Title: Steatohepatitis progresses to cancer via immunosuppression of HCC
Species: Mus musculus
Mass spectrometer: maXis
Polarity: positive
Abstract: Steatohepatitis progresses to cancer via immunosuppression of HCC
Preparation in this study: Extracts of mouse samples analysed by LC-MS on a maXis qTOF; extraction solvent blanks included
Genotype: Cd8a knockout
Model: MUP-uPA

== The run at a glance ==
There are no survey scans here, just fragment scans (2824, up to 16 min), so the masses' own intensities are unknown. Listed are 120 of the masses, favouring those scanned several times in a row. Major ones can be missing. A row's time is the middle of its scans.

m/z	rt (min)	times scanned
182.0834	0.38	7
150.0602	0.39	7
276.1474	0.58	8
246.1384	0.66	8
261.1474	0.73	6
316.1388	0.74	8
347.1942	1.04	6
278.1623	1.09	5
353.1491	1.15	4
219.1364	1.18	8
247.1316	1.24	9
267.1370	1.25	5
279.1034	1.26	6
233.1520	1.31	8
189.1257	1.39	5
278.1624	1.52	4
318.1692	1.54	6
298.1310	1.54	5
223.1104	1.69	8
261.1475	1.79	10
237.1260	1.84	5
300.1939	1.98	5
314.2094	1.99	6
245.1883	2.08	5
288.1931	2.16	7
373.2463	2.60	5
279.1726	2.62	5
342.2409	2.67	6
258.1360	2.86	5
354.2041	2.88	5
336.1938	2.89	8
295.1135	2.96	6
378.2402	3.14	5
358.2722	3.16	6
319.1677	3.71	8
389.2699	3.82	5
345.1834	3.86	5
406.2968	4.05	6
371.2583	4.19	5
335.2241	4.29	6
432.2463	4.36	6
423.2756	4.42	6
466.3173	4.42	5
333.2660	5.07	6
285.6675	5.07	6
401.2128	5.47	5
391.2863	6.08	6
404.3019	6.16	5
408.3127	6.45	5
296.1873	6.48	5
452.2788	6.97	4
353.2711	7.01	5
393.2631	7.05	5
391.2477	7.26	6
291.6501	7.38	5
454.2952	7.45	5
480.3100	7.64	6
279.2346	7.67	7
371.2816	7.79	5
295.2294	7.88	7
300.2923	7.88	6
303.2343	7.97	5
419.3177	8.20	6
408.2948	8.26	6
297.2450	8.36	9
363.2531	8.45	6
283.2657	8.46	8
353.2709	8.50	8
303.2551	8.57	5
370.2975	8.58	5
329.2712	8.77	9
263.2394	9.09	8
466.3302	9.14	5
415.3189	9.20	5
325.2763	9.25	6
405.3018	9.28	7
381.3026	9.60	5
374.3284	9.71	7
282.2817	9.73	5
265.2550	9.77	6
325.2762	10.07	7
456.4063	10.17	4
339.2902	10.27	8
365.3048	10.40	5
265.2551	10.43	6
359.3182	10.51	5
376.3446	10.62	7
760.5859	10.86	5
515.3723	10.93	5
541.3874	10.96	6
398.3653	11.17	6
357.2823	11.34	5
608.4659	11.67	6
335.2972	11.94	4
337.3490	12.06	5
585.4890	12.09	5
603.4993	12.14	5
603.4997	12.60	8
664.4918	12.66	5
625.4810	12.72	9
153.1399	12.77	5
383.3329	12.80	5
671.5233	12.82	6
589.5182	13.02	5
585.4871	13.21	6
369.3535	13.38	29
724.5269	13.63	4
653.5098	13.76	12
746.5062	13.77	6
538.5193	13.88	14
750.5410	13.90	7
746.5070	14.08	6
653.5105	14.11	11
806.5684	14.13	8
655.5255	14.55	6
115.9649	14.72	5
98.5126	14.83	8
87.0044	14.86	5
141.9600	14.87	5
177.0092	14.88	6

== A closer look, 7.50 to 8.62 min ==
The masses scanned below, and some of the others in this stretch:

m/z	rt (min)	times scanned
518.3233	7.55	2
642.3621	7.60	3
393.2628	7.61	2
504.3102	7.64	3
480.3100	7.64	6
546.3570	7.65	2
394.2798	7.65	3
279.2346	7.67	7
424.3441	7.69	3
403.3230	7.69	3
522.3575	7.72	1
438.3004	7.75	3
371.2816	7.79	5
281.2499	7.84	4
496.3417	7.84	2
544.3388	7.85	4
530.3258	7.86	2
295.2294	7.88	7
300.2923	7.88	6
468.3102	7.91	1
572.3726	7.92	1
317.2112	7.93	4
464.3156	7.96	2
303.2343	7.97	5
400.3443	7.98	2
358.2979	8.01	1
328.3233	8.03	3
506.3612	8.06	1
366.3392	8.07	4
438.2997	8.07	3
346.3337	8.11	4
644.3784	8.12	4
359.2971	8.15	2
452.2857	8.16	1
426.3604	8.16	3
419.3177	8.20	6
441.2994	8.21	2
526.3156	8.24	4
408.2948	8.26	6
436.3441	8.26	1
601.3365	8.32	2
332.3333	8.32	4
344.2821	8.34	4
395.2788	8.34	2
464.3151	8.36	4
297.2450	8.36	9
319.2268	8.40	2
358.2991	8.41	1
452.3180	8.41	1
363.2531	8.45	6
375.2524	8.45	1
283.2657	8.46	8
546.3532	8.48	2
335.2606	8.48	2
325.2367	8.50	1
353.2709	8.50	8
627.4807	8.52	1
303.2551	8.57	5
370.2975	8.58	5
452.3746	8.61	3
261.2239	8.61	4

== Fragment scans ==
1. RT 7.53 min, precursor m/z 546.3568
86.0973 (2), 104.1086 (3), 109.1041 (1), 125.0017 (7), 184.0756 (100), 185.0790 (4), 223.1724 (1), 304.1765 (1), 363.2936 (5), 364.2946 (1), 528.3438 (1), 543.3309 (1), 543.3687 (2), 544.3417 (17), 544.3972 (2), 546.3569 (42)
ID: lysophosphatidylcholine; LPC 20:3; C28H52NO7P; [M+H]+. The chain is known only by its carbons and double bonds.

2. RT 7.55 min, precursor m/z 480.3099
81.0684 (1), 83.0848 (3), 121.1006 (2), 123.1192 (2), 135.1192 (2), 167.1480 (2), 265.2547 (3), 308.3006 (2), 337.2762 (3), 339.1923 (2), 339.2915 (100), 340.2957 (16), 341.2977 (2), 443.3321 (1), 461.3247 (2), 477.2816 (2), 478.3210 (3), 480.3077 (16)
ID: Lipid: LPE 18:1 (C23H46NO7P, [M+H]+).

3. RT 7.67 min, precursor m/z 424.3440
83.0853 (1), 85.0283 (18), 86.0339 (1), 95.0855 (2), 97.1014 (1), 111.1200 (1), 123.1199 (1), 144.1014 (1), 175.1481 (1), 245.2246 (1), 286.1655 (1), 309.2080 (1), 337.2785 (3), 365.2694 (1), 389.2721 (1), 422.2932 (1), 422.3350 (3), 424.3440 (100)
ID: CAR 18:2, C25H45NO4, [M+H]+; acylcarnitine by its class-specific fragments. The chain is known only by its carbons and double bonds.

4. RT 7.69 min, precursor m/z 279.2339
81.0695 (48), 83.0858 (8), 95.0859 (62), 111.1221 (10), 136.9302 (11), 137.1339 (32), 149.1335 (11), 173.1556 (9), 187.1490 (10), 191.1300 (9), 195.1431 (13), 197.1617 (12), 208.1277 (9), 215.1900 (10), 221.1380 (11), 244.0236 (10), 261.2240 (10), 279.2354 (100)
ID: Composition C18H31O2+; not identified further. (p = 0.99)

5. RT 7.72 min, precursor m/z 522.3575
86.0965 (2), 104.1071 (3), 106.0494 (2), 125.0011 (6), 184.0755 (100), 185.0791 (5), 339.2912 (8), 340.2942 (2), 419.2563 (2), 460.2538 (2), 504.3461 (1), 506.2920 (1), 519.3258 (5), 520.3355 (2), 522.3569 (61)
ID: LPC 18:1, C26H52NO7P, [M+H]+; lysophosphatidylcholine by its class-specific fragments.

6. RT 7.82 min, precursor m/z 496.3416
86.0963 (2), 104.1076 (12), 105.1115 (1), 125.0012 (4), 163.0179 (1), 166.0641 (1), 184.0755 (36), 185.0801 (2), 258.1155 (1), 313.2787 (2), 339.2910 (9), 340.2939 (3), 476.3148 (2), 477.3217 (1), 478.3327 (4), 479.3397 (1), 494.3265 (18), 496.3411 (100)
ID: LPC 16:0, C24H50NO7P, [M+H]+; lysophosphatidylcholine by its class-specific fragments.

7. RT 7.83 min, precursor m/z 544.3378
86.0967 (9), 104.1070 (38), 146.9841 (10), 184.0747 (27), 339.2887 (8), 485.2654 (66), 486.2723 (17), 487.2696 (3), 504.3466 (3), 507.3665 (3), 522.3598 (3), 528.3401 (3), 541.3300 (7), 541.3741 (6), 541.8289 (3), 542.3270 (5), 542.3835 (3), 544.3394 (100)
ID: Ion C26H52NNaO7P+, likely [M+Na]+ of C26H52NO7P; structure open. (p = 0.96) Likely class: Glycerophospholipids.

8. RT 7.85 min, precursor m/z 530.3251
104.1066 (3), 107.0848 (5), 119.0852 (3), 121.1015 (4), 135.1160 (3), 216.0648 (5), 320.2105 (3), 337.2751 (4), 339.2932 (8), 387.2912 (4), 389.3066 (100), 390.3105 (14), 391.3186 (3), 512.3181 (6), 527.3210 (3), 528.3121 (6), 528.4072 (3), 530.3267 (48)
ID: LPE 22:4, C27H48NO7P, [M+H]+; lysophosphatidylethanolamine by its class-specific fragments.

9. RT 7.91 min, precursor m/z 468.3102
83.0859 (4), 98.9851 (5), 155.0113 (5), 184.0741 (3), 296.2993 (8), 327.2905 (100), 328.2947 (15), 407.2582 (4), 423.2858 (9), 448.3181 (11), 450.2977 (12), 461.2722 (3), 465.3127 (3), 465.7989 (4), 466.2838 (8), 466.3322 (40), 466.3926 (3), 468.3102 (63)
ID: Fragments are those of a lysophosphatidylethanolamine. Mass fits LPE 17:0, C22H46NO7P, as [M+H]+.

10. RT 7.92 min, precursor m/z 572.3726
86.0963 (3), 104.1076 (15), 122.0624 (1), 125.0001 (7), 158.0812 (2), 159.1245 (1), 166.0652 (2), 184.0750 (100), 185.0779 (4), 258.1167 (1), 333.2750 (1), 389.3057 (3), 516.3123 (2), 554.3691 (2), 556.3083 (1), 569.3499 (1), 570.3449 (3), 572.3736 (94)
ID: Level 3: LPC 22:4 | C30H54NO7P | [M+H]+.

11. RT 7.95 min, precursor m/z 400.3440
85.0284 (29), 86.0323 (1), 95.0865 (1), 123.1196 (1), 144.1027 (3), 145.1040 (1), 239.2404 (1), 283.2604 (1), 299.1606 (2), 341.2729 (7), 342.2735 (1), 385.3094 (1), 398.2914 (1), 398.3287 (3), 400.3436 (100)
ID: [M+H]+ of CAR 16:0, C23H45NO4 (rule-based lipid annotation).

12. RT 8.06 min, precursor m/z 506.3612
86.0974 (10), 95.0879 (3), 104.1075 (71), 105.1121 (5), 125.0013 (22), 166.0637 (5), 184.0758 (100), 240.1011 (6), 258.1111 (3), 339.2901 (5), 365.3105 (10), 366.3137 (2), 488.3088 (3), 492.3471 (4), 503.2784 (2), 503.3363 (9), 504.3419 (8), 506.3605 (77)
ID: [M+H]+ of LPC O-18:2, C26H52NO6P. (p = 0.91)

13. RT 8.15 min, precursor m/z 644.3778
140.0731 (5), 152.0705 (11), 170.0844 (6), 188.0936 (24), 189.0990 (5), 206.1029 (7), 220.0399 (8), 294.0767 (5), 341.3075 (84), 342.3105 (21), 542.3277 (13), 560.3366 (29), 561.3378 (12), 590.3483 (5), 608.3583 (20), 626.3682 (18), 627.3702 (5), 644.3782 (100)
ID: Ion C29H59NO12P+, likely [M+H]+ of C29H58NO12P; structure open. (p = 0.93). Likely class: Glycerophospholipids.
Candidates for C29H58NO12P [M+H]+, with the chance of each:
- CCCCCCCCCCCCCCCCCC(=O)OCC(O)COP(=O)(O)OCCNCC1(O)OCC(O)C(O)C1O 32%
- CCCCCCCCCCCCCCCCCC(=O)OC(CO)COP(=O)(O)OCCNCC1(O)OCC(O)C(O)C1O 17%
- something else 51%

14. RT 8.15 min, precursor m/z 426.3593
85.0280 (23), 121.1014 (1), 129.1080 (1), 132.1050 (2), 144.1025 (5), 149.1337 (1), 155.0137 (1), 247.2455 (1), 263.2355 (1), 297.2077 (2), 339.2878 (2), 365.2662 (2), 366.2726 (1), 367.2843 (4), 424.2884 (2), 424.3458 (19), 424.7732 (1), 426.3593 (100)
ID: acylcarnitine; CAR 18:1; C25H47NO4; [M+H]+.

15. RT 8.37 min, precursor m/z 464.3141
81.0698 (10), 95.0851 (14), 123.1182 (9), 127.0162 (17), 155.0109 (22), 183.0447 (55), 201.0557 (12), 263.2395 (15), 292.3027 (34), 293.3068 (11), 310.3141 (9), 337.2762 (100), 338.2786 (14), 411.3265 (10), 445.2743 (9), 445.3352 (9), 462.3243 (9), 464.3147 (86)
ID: A weak lead: LPE O-18:2, C23H46NO6P, [M+H]+. This scan alone may not settle the call. (p = 0.68)

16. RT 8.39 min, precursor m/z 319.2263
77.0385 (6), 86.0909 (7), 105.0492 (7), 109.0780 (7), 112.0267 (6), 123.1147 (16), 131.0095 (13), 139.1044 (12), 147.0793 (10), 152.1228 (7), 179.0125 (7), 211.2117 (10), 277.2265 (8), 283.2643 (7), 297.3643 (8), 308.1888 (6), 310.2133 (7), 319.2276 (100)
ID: Ion formula probably C20H31O3+. This scan alone may not settle the call.

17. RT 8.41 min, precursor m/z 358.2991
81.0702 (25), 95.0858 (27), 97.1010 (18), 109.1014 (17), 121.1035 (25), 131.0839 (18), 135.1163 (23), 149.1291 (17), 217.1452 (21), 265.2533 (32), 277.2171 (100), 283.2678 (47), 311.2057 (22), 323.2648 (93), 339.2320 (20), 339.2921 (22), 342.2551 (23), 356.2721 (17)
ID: Neutral losses: H2O + NH3 to 323.2648, C2H5NO2 to 283.2678. Composition C20H40NO4+; not identified further. This scan alone may not settle the call.

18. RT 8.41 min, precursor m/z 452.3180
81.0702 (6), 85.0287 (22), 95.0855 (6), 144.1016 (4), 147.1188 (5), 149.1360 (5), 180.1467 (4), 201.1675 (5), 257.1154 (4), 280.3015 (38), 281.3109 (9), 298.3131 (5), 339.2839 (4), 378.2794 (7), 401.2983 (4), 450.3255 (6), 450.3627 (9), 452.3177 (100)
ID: Ion formula probably C22H47NO6P+. This scan alone may not settle the call. (p = 0.74)

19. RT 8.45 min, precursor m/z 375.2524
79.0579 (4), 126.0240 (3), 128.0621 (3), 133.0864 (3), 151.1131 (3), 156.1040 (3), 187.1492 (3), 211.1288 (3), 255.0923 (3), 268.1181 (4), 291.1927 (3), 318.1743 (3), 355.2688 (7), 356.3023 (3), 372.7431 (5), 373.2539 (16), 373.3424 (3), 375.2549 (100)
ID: Ion formula probably C21H36NaO4+. This scan alone may not settle the call.

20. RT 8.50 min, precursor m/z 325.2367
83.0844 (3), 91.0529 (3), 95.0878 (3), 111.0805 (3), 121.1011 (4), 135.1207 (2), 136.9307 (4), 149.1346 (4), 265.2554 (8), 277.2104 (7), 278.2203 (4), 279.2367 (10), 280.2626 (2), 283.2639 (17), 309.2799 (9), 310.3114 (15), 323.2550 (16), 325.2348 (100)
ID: Composition C17H34NaO4+; not identified further. This ion alone may not settle the call.

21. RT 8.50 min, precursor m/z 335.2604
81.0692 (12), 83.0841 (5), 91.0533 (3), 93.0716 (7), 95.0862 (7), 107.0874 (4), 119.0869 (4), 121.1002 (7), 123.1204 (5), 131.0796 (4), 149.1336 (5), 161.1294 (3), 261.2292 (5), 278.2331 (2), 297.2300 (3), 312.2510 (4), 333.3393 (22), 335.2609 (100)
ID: Ion formula probably C21H35O3+.

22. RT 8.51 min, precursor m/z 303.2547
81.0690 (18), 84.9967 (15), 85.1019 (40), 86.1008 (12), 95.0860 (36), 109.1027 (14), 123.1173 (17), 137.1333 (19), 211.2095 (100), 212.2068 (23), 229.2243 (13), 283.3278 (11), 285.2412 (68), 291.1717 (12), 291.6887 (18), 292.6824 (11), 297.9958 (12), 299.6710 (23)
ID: Composition C17H35O4+; not identified further. Much of the strong signal is not assigned to this ion.

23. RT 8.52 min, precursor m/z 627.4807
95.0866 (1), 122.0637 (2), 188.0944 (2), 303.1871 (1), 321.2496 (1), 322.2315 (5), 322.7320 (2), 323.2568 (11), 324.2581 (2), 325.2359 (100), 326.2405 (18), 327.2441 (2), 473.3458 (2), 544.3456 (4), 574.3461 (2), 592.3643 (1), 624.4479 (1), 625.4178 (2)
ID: Composition C34H68NaO8+; not identified further. (p = 0.99) Likely class: Glycerolipids.

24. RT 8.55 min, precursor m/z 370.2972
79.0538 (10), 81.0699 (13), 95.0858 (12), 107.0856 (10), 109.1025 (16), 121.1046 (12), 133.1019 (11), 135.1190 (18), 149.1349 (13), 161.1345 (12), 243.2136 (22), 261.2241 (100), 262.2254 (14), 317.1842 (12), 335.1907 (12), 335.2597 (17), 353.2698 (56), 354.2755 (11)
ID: Neutral losses: NH3 to 353.2698, H2O + NH3 to 335.2597. Ion C21H40NO4+, likely [M+NH4]+ of C21H36O4; structure open. (p = 0.97)

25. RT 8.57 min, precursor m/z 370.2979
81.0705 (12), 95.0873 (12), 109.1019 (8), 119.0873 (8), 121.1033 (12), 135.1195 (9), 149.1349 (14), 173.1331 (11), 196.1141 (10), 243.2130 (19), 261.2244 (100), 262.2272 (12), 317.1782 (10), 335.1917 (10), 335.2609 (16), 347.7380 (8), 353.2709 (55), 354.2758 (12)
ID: Neutral losses: NH3 to 353.2709, H2O + NH3 to 335.2609. Ion C21H40NO4+, likely [M+NH4]+ of C21H36O4; structure open. (p = 0.96)

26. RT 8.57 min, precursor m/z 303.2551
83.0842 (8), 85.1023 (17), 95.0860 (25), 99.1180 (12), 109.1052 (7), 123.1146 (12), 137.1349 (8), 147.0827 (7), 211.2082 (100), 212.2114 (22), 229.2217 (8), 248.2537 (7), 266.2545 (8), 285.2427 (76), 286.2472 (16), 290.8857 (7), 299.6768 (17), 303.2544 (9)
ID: A weak lead: MG 14:0, C17H34O4, [M+H]+. This scan alone may not settle the call. (p = 0.69)

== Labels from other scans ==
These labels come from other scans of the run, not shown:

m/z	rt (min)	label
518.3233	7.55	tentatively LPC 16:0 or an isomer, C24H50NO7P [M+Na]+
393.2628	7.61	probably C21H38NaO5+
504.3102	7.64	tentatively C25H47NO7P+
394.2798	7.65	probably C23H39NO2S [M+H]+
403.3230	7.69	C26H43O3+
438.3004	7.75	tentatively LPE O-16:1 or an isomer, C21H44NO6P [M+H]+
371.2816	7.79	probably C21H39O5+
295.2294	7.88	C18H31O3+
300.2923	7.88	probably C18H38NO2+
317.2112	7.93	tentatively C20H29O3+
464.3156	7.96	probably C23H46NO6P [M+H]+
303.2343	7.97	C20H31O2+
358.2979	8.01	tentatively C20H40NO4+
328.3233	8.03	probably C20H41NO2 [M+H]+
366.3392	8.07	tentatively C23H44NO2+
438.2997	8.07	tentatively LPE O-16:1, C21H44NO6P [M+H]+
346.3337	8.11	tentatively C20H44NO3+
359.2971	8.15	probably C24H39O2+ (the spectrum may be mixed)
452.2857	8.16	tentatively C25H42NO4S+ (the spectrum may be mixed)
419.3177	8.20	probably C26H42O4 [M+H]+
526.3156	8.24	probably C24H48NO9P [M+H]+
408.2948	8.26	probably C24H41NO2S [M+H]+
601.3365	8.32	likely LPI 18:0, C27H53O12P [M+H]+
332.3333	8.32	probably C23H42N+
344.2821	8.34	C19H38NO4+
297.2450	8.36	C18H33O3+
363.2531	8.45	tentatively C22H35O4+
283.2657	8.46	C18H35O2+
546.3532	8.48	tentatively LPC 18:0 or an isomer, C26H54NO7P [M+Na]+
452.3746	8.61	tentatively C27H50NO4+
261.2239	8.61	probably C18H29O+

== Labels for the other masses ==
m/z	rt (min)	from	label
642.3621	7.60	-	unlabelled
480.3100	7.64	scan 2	LPE 18:1, C23H46NO7P [M+H]+
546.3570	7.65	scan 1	LPC 20:3, C28H52NO7P [M+H]+
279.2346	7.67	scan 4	C18H31O2+
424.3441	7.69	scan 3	CAR 18:2, C25H45NO4 [M+H]+
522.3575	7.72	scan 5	LPC 18:1, C26H52NO7P [M+H]+
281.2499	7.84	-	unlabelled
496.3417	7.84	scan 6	LPC 16:0, C24H50NO7P [M+H]+
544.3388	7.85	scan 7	probably C26H52NO7P [M+Na]+
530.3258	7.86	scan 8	LPE 22:4, C27H48NO7P [M+H]+
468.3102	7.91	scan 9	LPE 17:0, C22H46NO7P [M+H]+
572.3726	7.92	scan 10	LPC 22:4, C30H54NO7P [M+H]+
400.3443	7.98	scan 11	CAR 16:0, C23H45NO4 [M+H]+
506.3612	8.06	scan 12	LPC O-18:2, C26H52NO6P [M+H]+
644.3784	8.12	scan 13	probably C29H58NO12P [M+H]+
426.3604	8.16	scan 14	CAR 18:1, C25H47NO4 [M+H]+
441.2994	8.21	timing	probably [M+Na]+ of the molecule that gives 419.3177 (C26H42O4)
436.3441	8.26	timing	probably [M+NH4]+ of the molecule that gives 419.3177 (C26H42O4)
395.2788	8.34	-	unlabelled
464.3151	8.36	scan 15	tentatively LPE O-18:2, C23H46NO6P [M+H]+
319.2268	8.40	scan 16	tentatively C20H31O3+
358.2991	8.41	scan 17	probably C20H40NO4+
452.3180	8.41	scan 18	tentatively C22H47NO6P+
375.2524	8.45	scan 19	tentatively C21H36NaO4+
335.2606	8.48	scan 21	tentatively C21H35O3+
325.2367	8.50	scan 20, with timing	probably [M+Na]+ of the molecule that gives 303.2551 (tentatively MG 14:0)
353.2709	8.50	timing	probably [M+H]+ of the molecule that gives 370.2975 (C21H36O4)
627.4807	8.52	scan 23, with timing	probably [2M+Na]+ of the molecule that gives 303.2551 (tentatively MG 14:0)
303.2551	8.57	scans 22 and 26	tentatively MG 14:0, C17H34O4 [M+H]+
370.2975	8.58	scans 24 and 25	probably C21H36O4 [M+NH4]+

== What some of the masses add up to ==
- At 8.20 min, 3 masses probably come from one molecule, C26H42O4: 419.3177 [M+H]+, 441.2994 [M+Na]+ and 436.3441 [M+NH4]+.
- At 8.57 min, 3 masses probably come from one molecule, tentatively MG 14:0 (C17H34O4): 303.2551 [M+H]+, 325.2367 [M+Na]+ and 627.4807 [2M+Na]+.
- At 8.58 min, 2 masses probably come from one molecule, C21H36O4: 370.2975 [M+NH4]+ and 353.2709 [M+H]+.